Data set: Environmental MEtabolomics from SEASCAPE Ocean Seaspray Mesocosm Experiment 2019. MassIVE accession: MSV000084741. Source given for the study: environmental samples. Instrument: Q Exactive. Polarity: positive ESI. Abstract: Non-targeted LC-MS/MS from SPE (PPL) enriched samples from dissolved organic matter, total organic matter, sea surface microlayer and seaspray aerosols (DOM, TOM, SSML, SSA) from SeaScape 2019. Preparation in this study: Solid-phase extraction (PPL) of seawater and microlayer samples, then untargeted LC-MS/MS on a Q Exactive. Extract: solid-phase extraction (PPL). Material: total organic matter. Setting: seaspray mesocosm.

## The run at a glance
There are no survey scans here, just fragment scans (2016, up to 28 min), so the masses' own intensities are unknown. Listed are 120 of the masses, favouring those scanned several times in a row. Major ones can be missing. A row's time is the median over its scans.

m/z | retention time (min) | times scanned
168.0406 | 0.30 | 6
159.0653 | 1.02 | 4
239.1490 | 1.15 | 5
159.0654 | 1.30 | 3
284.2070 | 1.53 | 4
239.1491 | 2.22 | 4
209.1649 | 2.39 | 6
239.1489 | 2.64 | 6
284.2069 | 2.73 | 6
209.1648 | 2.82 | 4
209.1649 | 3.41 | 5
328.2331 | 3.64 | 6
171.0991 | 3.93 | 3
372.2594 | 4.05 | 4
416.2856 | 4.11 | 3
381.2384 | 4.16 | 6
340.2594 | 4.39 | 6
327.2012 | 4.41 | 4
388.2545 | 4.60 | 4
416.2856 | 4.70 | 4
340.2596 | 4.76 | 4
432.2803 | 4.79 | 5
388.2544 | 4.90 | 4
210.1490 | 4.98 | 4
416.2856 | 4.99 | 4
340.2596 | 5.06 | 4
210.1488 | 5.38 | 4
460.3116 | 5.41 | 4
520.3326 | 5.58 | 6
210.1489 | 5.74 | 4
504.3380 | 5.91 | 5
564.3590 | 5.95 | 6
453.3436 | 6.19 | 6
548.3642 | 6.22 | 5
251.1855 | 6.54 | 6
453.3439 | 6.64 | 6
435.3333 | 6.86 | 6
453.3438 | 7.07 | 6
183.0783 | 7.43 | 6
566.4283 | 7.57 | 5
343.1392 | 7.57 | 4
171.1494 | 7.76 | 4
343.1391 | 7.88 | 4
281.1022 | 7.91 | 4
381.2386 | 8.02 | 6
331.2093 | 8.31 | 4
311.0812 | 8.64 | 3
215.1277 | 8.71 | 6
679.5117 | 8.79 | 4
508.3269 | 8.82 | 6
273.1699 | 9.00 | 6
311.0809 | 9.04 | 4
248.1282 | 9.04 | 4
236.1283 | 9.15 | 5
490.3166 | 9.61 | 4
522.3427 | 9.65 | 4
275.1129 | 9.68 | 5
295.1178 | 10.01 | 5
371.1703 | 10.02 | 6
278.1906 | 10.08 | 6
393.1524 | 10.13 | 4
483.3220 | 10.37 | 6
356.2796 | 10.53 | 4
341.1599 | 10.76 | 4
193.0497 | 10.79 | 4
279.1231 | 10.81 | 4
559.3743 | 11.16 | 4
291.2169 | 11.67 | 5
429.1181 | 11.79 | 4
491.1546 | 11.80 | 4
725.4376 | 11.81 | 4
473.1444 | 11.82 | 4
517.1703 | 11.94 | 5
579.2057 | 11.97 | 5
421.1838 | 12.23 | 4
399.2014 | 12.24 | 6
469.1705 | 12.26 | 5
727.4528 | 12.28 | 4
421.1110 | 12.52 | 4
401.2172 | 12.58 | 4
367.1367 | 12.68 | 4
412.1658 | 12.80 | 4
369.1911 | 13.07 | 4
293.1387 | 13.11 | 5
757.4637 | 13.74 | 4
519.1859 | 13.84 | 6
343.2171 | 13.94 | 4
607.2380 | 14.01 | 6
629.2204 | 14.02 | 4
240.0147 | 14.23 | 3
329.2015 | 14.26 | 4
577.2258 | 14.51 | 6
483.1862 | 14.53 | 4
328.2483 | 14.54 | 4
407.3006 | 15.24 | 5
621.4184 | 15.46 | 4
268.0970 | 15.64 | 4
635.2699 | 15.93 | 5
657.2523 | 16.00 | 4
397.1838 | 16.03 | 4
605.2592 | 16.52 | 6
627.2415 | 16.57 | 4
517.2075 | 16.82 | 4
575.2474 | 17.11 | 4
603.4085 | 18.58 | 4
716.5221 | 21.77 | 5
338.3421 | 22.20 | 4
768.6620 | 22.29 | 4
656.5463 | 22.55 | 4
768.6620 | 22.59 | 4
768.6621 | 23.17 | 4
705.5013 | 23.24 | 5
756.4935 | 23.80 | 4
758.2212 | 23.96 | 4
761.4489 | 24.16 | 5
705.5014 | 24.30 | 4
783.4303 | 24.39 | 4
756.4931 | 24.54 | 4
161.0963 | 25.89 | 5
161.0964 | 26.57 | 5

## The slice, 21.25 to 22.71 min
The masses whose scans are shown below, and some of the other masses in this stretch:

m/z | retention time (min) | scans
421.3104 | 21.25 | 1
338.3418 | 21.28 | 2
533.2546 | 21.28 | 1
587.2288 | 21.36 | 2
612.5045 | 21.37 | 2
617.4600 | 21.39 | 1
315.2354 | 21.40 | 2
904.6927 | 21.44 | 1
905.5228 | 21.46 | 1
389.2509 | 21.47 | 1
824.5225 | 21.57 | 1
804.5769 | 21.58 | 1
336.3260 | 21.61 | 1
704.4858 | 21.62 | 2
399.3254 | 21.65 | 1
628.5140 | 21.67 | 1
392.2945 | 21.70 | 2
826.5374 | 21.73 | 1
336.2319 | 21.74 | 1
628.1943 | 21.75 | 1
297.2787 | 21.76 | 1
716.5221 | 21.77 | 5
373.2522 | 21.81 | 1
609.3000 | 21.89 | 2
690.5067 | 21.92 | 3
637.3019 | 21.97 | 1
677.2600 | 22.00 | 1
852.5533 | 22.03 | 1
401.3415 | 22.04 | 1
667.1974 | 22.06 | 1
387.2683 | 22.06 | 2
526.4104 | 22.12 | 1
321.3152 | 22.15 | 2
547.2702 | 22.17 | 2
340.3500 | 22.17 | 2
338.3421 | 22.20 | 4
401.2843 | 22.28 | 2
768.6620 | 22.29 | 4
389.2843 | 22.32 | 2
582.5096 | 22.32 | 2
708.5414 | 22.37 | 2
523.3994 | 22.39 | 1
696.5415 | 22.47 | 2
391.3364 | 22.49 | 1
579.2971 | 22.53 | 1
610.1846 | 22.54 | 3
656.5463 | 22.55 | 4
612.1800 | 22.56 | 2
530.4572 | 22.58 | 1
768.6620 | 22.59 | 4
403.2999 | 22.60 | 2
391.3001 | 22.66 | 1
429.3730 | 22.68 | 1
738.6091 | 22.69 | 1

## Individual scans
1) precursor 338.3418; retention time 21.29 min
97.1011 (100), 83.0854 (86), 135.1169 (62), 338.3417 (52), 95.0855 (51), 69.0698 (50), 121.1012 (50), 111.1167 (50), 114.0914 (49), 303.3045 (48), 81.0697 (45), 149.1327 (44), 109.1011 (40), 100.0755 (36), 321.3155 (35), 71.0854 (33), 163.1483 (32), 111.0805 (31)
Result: Likely formula C22H43NO ([M+H]+, ion C22H44NO+). Class: Fatty Acyls.
Peaks: 338.3417 C22H44NO+ precursor; 321.3155 C22H41O+ (NH3 lost); 303.3045 C22H39+ (H2O + NH3 lost); 163.1483 C12H19+; 149.1327 C11H17+; 135.1169 C10H15+; 121.1012 C9H13+; 114.0914 C6H12NO+; 111.1167 C8H15+; 111.0805 C7H11O+; 109.1011 C8H13+; 100.0755 C5H10NO+; 97.1011 C7H13+; 95.0855 C7H11+; 83.0854 C6H11+; 81.0697 C6H9+; 71.0854 C5H11+; 69.0698 C5H9+

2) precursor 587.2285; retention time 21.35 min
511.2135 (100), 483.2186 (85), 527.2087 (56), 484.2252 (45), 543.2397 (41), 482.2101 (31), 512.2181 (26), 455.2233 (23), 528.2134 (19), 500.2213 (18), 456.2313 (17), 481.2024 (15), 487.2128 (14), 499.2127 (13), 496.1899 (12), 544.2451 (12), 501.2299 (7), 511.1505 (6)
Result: Best ion formula, uncertain: C35H31N4O5+. A better scan would help confirm this.
Peaks: 543.2397 C34H31N4O3+ (CO2 lost); 527.2087 C33H27N4O3+ (C2H4O2 lost); 511.2135 C33H27N4O2+ (C2H4O3 lost); 500.2213 C34H30NO3+ (CHN3O2 lost); 499.2127 C32H27N4O2+ (C3H4O3 lost); 496.1899 C34H26NO3+ (CH5N3O2 lost); 487.2128 C31H27N4O2+; 484.2252 C32H28N4O+•; 483.2186 C32H27N4O+; 456.2313 C33H30NO+; 455.2233 C31H27N4+
Candidates for C35H30N4O5 [M+H]+, with the chance of each: 0.27 C=CC1=C(C)c2cc3[nH]c(c(C=CC(=O)O)c3C)c3c4nc(cc5[nH]c(cc1n2)c(C)c5C=C)C(C)=C4C(=O)C3C(=O)OC; 0.73 none of these

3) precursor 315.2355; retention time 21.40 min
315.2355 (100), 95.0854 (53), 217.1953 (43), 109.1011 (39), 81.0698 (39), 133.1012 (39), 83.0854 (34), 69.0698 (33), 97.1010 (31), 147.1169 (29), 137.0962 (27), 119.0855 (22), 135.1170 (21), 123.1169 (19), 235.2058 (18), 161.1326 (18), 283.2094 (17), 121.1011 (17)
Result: Neutral losses: CH4O to 283.2094. Tentative formulas, best first: C18H35O2S+ 0.89. Assuming C18H35O2S+: assigned product ions: 283.2094 C17H31OS+, 235.2058 C16H27O+, 217.1953 C16H25+, 161.1326 C12H17+, 147.1169 C11H15+, 137.0962 C9H13O+, 135.1170 C10H15+, 133.1012 C10H13+, 123.1169 C9H15+, 121.1011 C9H13+, 119.0855 C9H11+, 109.1011 C8H13+, 97.1010 C7H13+, 95.0854 C7H11+, 83.0854 C6H11+, 81.0698 C6H9+, 69.0698 C5H9+.

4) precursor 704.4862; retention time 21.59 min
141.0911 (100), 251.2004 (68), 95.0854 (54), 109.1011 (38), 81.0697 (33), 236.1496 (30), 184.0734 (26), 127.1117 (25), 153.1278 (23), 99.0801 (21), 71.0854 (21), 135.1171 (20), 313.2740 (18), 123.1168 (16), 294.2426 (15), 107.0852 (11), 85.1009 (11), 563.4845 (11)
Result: Best ion formula, uncertain: C37H71NO9P+. Class: Glycerophospholipids.
Peaks: 313.2740 C19H37O3+; 294.2426 C18H32NO2+; 251.2004 C16H27O2+; 236.1496 C10H22NO5+; 184.0734 C5H15NO4P+; 153.1278 C10H17O+; 141.0911 C8H13O2+; 135.1171 C10H15+; 127.1117 C8H15O+; 123.1168 C9H15+; 109.1011 C8H13+; 107.0852 C8H11+; 99.0801 C6H11O+; 95.0854 C7H11+; 85.1009 C6H13+; 81.0697 C6H9+; 71.0854 C5H11+

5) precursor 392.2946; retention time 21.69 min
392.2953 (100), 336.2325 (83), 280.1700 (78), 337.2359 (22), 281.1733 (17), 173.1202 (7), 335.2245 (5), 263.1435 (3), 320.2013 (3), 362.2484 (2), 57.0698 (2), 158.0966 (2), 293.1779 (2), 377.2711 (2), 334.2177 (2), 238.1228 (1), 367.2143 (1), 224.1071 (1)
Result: Likely formula C27H37NO ([M+H]+, ion C27H38NO+).
Peaks: 392.2953 C27H38NO+ precursor; 336.2325 C23H30NO+ (C4H8 lost); 280.1700 C19H22NO+

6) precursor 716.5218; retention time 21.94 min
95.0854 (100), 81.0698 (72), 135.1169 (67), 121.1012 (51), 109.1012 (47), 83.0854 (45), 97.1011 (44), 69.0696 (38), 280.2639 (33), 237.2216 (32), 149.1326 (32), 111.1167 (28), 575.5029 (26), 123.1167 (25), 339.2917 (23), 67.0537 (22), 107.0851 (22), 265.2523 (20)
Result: Likely formula C39H74NO8P ([M+H]+, ion C39H75NO8P+). Class: Glycerophospholipids.
Peaks: 575.5029 C37H67O4+; 339.2917 C24H37N+•; 280.2639 C18H34NO+; 265.2523 C18H33O+; 237.2216 C16H29O+; 149.1326 C11H17+; 135.1169 C10H15+; 123.1167 C9H15+; 121.1012 C9H13+; 111.1167 C8H15+; 109.1012 C8H13+; 107.0851 C8H11+; 97.1011 C7H13+; 95.0854 C7H11+; 83.0854 C6H11+; 81.0698 C6H9+; 69.0696 C5H9+; 67.0537 C5H7+

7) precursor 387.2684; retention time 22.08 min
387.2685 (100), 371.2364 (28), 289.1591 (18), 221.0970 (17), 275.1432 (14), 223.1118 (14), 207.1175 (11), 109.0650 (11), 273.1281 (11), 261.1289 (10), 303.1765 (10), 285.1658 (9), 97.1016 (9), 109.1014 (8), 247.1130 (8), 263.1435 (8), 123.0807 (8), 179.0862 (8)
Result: Low-mass fragments fit 123.0807 C8H11O+, 109.1014 C8H13+, 109.0650 C7H9O+, 97.1016 C7H13+.

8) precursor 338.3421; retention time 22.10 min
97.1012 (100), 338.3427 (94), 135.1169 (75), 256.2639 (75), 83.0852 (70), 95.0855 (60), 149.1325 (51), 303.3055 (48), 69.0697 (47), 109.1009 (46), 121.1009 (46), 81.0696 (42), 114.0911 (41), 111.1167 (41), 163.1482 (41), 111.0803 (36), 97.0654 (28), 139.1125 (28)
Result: Likely formula C22H43NO ([M+H]+, ion C22H44NO+). Class: Fatty Acyls.
Peaks: 338.3427 C22H44NO+ precursor; 303.3055 C22H39+ (H2O + NH3 lost); 256.2639 C16H34NO+ (C6H10 lost); 163.1482 C12H19+; 149.1325 C11H17+; 139.1125 C9H15O+; 135.1169 C10H15+; 121.1009 C9H13+; 114.0911 C6H12NO+; 111.1167 C8H15+; 111.0803 C7H11O+; 109.1009 C8H13+; 97.1012 C7H13+; 97.0654 C6H9O+; 95.0855 C7H11+; 83.0852 C6H11+; 81.0696 C6H9+; 69.0697 C5H9+

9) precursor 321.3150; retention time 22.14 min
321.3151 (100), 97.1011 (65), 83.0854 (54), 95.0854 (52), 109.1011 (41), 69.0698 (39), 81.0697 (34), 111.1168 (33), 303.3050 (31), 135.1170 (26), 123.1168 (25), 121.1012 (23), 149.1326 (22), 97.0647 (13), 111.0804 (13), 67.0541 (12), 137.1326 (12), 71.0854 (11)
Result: Appears at about the same time as scan 8, and together they fit one molecule, C22H43NO, as [M+H]+ there and [M+H-NH3]+ here. That would make the ion C22H41O+.
Peaks: 321.3151 C22H41O+ precursor; 303.3050 C22H39+ (H2O lost); 149.1326 C11H17+; 137.1326 C10H17+; 135.1170 C10H15+; 123.1168 C9H15+; 121.1012 C9H13+; 111.1168 C8H15+; 111.0804 C7H11O+; 109.1011 C8H13+; 97.1011 C7H13+; 97.0647 C6H9O+; 95.0854 C7H11+; 83.0854 C6H11+; 81.0697 C6H9+; 71.0854 C5H11+; 69.0698 C5H9+; 67.0541 C5H7+

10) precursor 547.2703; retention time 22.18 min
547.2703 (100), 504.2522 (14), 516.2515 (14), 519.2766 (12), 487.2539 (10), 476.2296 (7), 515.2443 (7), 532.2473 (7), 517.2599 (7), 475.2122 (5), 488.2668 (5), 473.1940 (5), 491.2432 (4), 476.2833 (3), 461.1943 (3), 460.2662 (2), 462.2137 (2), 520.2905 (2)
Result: Best ion formula, uncertain: C34H35N4O3+.
Peaks: 547.2703 C34H35N4O3+ precursor; 532.2473 C33H32N4O3+•; 519.2766 C33H35N4O2+ (CO lost); 517.2599 C33H33N4O2+ (CH2O lost); 516.2515 C33H32N4O2+•; 515.2443 C33H31N4O2+ (CH4O lost); 491.2432 C31H31N4O2+ (C3H4O lost); 475.2122 C30H27N4O2+ (C4H8O lost)
Candidates for C34H34N4O3 [M+H]+, with the chance of each: 0.26 C=CC1=C(C)C2=NC1=CC1=NC(=CC3=C(C)C4=C(O)C5(OC)C(=O)CCC6C(=C5C4=N3)NC(=C2)C6C)C(CC)=C1C; 0.12 C=CC1=C(C)C2=NC1=CC1=NC(=CC3=C(C)C4=C(O)C5(O)C(=O)CCC6C(=C5C4=N3)NC(=C2)C6(C)C)C(CC)=C1C; 0.62 none of these

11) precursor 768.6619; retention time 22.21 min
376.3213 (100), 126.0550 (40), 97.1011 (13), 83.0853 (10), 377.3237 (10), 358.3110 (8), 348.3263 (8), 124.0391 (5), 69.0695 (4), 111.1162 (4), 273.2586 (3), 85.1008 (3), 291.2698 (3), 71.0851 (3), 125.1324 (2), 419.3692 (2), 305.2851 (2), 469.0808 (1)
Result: Best ion formula, uncertain: C48H86N3O4+.
Peaks: 376.3213 C24H42NO2+; 358.3110 C24H40NO+; 348.3263 C23H42NO+; 126.0550 C6H8NO2+; 124.0391 C6H6NO2+; 111.1162 C8H15+; 97.1011 C7H13+; 83.0853 C6H11+; 69.0695 C5H9+

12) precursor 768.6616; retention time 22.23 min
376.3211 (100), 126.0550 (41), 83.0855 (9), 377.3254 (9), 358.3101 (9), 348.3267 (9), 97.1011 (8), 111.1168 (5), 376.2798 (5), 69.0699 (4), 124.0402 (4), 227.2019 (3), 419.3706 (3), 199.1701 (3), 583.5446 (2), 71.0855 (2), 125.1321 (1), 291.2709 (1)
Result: Best ion formula, uncertain: C48H86N3O4+.
Peaks: 376.3211 C24H42NO2+; 358.3101 C24H40NO+; 348.3267 C23H42NO+; 126.0550 C6H8NO2+; 111.1168 C8H15+; 97.1011 C7H13+; 83.0855 C6H11+; 69.0699 C5H9+

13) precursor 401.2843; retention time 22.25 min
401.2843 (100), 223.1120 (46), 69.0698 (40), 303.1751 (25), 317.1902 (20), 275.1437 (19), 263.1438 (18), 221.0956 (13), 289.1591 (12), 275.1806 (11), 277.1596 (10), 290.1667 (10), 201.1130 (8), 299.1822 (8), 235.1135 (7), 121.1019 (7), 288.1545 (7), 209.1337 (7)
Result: Tentative formulas, best first: C29H37O+ 0.84. Assuming C29H37O+: assigned product ions: 317.1902 C23H25O+, 303.1751 C22H23O+, 289.1591 C21H21O+, 277.1596 C20H21O+, 275.1437 C20H19O+, 263.1438 C19H19O+, 223.1120 C16H15O+, 221.0956 C16H13O+, 121.1019 C9H13+, 69.0698 C5H9+.

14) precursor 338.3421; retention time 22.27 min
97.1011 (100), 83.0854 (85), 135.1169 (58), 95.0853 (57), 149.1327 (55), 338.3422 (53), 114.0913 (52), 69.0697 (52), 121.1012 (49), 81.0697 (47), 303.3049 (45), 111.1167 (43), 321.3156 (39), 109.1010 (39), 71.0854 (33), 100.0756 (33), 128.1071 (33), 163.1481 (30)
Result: Likely formula C22H43NO ([M+H]+, ion C22H44NO+). Class: Fatty Acyls.
Peaks: 338.3422 C22H44NO+ precursor; 321.3156 C22H41O+ (NH3 lost); 303.3049 C22H39+ (H2O + NH3 lost); 163.1481 C12H19+; 149.1327 C11H17+; 135.1169 C10H15+; 128.1071 C7H14NO+; 121.1012 C9H13+; 114.0913 C6H12NO+; 111.1167 C8H15+; 109.1010 C8H13+; 100.0756 C5H10NO+; 97.1011 C7H13+; 95.0853 C7H11+; 83.0854 C6H11+; 81.0697 C6H9+; 71.0854 C5H11+; 69.0697 C5H9+

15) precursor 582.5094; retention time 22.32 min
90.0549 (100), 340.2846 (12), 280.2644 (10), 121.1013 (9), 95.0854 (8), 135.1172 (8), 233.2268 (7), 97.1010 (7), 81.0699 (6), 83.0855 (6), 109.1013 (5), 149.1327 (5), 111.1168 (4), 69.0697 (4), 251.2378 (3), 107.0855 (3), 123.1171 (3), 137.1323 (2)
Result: Ion formula C35H68NO5+; adduct and structure open. Class: Carboxylic acids and derivatives.
Peaks: 340.2846 C20H38NO3+; 280.2644 C18H34NO+; 233.2268 C17H29+; 149.1327 C11H17+; 135.1172 C10H15+; 121.1013 C9H13+; 109.1013 C8H13+; 97.1010 C7H13+; 95.0854 C7H11+; 90.0549 C3H8NO2+; 83.0855 C6H11+; 81.0699 C6H9+

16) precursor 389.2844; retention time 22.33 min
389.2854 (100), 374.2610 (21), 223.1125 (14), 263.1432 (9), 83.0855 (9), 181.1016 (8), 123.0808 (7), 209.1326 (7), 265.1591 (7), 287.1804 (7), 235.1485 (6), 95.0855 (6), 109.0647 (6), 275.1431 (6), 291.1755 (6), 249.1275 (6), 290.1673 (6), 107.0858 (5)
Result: Best ion formula, uncertain: C28H37O+. This ion alone may not settle the call.
Peaks: 389.2854 C28H37O+ precursor; 374.2610 C27H34O+•; 290.1673 C21H22O+•; 287.1804 C22H23+; 275.1431 C20H19O+; 265.1591 C19H21O+; 263.1432 C19H19O+; 249.1275 C18H17O+; 235.1485 C18H19+; 223.1125 C16H15O+; 209.1326 C16H17+; 181.1016 C14H13+; 123.0808 C8H11O+; 109.0647 C7H9O+; 107.0858 C8H11+; 95.0855 C7H11+; 83.0855 C6H11+

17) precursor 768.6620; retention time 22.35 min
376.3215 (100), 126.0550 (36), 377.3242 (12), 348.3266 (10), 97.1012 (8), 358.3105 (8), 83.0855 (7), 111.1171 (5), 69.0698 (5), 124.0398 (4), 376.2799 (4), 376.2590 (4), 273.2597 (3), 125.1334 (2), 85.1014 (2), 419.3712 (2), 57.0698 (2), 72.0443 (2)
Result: Best ion formula, uncertain: C48H86N3O4+.
Peaks: 376.3215 C24H42NO2+; 358.3105 C24H40NO+; 348.3266 C23H42NO+; 126.0550 C6H8NO2+; 111.1171 C8H15+; 97.1012 C7H13+; 83.0855 C6H11+; 69.0698 C5H9+

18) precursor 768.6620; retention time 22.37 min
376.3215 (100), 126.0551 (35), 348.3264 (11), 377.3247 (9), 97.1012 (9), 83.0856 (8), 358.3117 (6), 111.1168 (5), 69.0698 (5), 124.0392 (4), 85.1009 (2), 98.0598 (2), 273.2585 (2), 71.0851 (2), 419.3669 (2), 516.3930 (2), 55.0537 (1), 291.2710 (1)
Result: Best ion formula, uncertain: C48H86N3O4+.
Peaks: 376.3215 C24H42NO2+; 348.3264 C23H42NO+; 126.0551 C6H8NO2+; 124.0392 C6H6NO2+; 111.1168 C8H15+; 97.1012 C7H13+; 83.0856 C6H11+; 69.0698 C5H9+

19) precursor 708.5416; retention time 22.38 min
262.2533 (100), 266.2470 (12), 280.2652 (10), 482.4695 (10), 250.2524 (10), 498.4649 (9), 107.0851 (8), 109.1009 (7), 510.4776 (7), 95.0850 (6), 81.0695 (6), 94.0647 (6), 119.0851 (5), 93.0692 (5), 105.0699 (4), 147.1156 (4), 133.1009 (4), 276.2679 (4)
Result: Tentatively the lipid HexCer 35:4;O2 (C41H73NO8, [M+H]+).
Peaks: 266.2470 C17H32NO+; 262.2533 C18H32N+; 250.2524 C17H32N+; 119.0851 C9H11+; 109.1009 C8H13+; 107.0851 C8H11+; 105.0699 C8H9+; 95.0850 C7H11+; 94.0647 C6H8N+; 93.0692 C7H9+; 81.0695 C6H9+

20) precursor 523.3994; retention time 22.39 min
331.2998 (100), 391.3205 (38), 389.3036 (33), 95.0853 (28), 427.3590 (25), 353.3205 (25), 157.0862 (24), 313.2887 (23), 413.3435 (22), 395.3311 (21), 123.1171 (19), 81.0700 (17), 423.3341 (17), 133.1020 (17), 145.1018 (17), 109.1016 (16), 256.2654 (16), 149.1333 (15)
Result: Likely formula C31H54O6 ([M+H]+, ion C31H55O6+).
Peaks: 395.3311 C28H43O+; 391.3205 C25H43O3+; 331.2998 C23H39O+; 313.2887 C23H37+; 157.0862 C8H13O3+; 149.1333 C11H17+; 145.1018 C11H13+; 133.1020 C10H13+; 123.1171 C9H15+; 109.1016 C8H13+; 95.0853 C7H11+; 81.0700 C6H9+

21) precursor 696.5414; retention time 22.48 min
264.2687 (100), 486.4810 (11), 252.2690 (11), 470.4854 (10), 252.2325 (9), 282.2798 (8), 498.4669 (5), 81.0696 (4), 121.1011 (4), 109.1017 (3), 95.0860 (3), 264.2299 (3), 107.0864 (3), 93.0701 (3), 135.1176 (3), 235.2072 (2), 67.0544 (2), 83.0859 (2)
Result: Lipid: HexCer 18:1;O2/16:2 (C40H73NO8, [M+H]+). Double-bond positions are not determined.
Peaks: 498.4669 C34H60NO+; 486.4810 C34H62O+•; 470.4854 C34H62+•; 282.2798 C18H36NO+; 264.2687 C18H34N+; 252.2690 C17H34N+; 252.2325 C16H30NO+; 81.0696 C6H9+

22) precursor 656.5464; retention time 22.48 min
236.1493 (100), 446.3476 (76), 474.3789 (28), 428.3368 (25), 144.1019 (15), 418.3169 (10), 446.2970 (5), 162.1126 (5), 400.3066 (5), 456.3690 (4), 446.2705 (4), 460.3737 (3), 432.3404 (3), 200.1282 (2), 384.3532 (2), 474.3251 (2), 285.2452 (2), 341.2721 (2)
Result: Lipid: DGTS 28:0 (C38H73NO7, [M+H]+). Sum composition; the individual chains are not resolved.
Peaks: 474.3789 C26H52NO6+; 456.3690 C26H50NO5+; 446.3476 C24H48NO6+; 428.3368 C24H46NO5+; 418.3169 C22H44NO6+; 400.3066 C22H42NO5+; 236.1493 C10H22NO5+; 162.1126 C7H16NO3+; 144.1019 C7H14NO2+

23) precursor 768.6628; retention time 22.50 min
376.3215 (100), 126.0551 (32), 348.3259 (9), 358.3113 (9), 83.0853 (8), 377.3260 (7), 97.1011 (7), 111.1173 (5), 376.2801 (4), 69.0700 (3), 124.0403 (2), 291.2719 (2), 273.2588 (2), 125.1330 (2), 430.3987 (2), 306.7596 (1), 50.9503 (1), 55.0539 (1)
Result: Low-mass fragments fit 126.0551 C6H8NO2+, 111.1173 C8H15+, 97.1011 C7H13+, 83.0853 C6H11+.

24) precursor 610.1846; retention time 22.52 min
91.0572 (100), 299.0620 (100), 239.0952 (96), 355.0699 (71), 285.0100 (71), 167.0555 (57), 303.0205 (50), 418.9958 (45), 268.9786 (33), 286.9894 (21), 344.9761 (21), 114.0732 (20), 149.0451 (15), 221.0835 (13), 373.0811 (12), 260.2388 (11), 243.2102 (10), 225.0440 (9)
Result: Likely siloxane background ion.

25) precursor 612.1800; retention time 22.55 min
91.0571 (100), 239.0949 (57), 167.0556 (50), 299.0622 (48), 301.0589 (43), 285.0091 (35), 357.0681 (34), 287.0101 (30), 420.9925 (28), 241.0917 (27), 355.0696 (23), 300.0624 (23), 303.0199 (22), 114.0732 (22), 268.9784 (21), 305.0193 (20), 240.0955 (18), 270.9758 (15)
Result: Likely siloxane background ion. A better scan would help confirm this.

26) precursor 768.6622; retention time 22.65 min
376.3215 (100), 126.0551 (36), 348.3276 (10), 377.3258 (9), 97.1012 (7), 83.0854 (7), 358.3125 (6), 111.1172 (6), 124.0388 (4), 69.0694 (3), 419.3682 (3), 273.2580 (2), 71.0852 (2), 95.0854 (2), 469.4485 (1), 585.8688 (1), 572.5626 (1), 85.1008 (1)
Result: Best ion formula, uncertain: C48H86N3O4+.
Peaks: 376.3215 C24H42NO2+; 126.0551 C6H8NO2+; 111.1172 C8H15+; 97.1012 C7H13+; 83.0854 C6H11+

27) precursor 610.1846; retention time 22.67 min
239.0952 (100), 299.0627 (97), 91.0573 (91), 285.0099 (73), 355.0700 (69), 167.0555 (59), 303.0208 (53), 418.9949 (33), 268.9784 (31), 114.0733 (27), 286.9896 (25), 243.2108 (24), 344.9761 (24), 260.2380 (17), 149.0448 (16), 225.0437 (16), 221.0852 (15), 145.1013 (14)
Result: Likely siloxane background ion.

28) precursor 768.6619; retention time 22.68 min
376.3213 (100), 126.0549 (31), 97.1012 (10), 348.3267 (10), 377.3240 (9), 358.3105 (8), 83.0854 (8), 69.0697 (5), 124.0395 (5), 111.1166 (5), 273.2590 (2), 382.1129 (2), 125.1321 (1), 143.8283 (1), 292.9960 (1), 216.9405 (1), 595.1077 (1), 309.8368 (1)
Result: Best ion formula, uncertain: C48H86N3O4+.
Peaks: 376.3213 C24H42NO2+; 358.3105 C24H40NO+; 348.3267 C23H42NO+; 126.0549 C6H8NO2+; 124.0395 C6H6NO2+; 111.1166 C8H15+; 97.1012 C7H13+; 83.0854 C6H11+; 69.0697 C5H9+

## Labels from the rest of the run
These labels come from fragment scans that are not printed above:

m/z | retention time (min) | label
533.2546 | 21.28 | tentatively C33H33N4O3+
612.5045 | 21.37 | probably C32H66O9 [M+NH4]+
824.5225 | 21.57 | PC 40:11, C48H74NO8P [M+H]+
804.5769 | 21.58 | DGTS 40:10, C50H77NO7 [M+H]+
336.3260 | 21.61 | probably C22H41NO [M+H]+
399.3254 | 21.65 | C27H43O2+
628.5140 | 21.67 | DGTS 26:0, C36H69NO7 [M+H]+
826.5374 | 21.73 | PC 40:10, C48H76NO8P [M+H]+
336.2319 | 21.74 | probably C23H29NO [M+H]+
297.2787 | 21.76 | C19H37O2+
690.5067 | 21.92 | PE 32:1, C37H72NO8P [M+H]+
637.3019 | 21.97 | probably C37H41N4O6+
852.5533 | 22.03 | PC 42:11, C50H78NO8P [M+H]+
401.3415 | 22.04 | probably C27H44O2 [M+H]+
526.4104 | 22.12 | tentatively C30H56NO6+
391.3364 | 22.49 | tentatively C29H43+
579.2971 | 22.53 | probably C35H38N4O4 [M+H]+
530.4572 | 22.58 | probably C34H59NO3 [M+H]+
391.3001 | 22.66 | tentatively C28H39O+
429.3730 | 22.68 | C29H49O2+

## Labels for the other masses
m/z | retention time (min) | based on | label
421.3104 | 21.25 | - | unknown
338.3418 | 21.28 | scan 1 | probably C22H43NO [M+H]+
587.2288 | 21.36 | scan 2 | tentatively C35H31N4O5+
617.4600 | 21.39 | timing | probably [M+Na]+ of the molecule that gives 612.5045 (C32H66O9)
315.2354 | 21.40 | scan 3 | unknown
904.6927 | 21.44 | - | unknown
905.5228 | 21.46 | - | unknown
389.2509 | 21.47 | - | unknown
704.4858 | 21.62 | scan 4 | tentatively C37H71NO9P+
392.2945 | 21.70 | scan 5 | probably C27H37NO [M+H]+
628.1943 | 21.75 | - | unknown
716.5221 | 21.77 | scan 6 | probably C39H74NO8P [M+H]+
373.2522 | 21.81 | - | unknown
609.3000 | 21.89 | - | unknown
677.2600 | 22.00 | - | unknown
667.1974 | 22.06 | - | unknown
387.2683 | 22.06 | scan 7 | unknown
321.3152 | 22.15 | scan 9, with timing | probably [M+H-NH3]+ of the molecule that gives 338.3421 (C22H43NO)
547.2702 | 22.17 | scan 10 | tentatively C34H35N4O3+
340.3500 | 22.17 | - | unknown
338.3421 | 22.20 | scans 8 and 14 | probably C22H43NO [M+H]+
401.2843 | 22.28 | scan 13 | unknown
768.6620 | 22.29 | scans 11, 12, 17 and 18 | tentatively C48H86N3O4+
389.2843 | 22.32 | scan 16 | tentatively C28H37O+
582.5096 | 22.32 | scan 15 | C35H68NO5+
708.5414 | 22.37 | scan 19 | tentatively HexCer 35:4;O2, C41H73NO8 [M+H]+
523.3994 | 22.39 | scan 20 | probably C31H54O6 [M+H]+
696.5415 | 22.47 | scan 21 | HexCer 18:1;O2/16:2, C40H73NO8 [M+H]+
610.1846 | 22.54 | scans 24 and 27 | probably a siloxane background ion
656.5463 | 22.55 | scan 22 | DGTS 28:0, C38H73NO7 [M+H]+
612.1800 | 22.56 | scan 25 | probably a siloxane background ion
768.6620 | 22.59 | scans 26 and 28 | tentatively C48H86N3O4+
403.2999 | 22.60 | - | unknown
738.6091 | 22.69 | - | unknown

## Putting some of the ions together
- At 21.37 min, 2 masses probably come from one molecule, C32H66O9: 612.5045 [M+NH4]+ and 617.4600 [M+Na]+.
- At 22.20 min, 2 masses probably come from one molecule, C22H43NO: 338.3421 [M+H]+ and 321.3152 [M+H-NH3]+.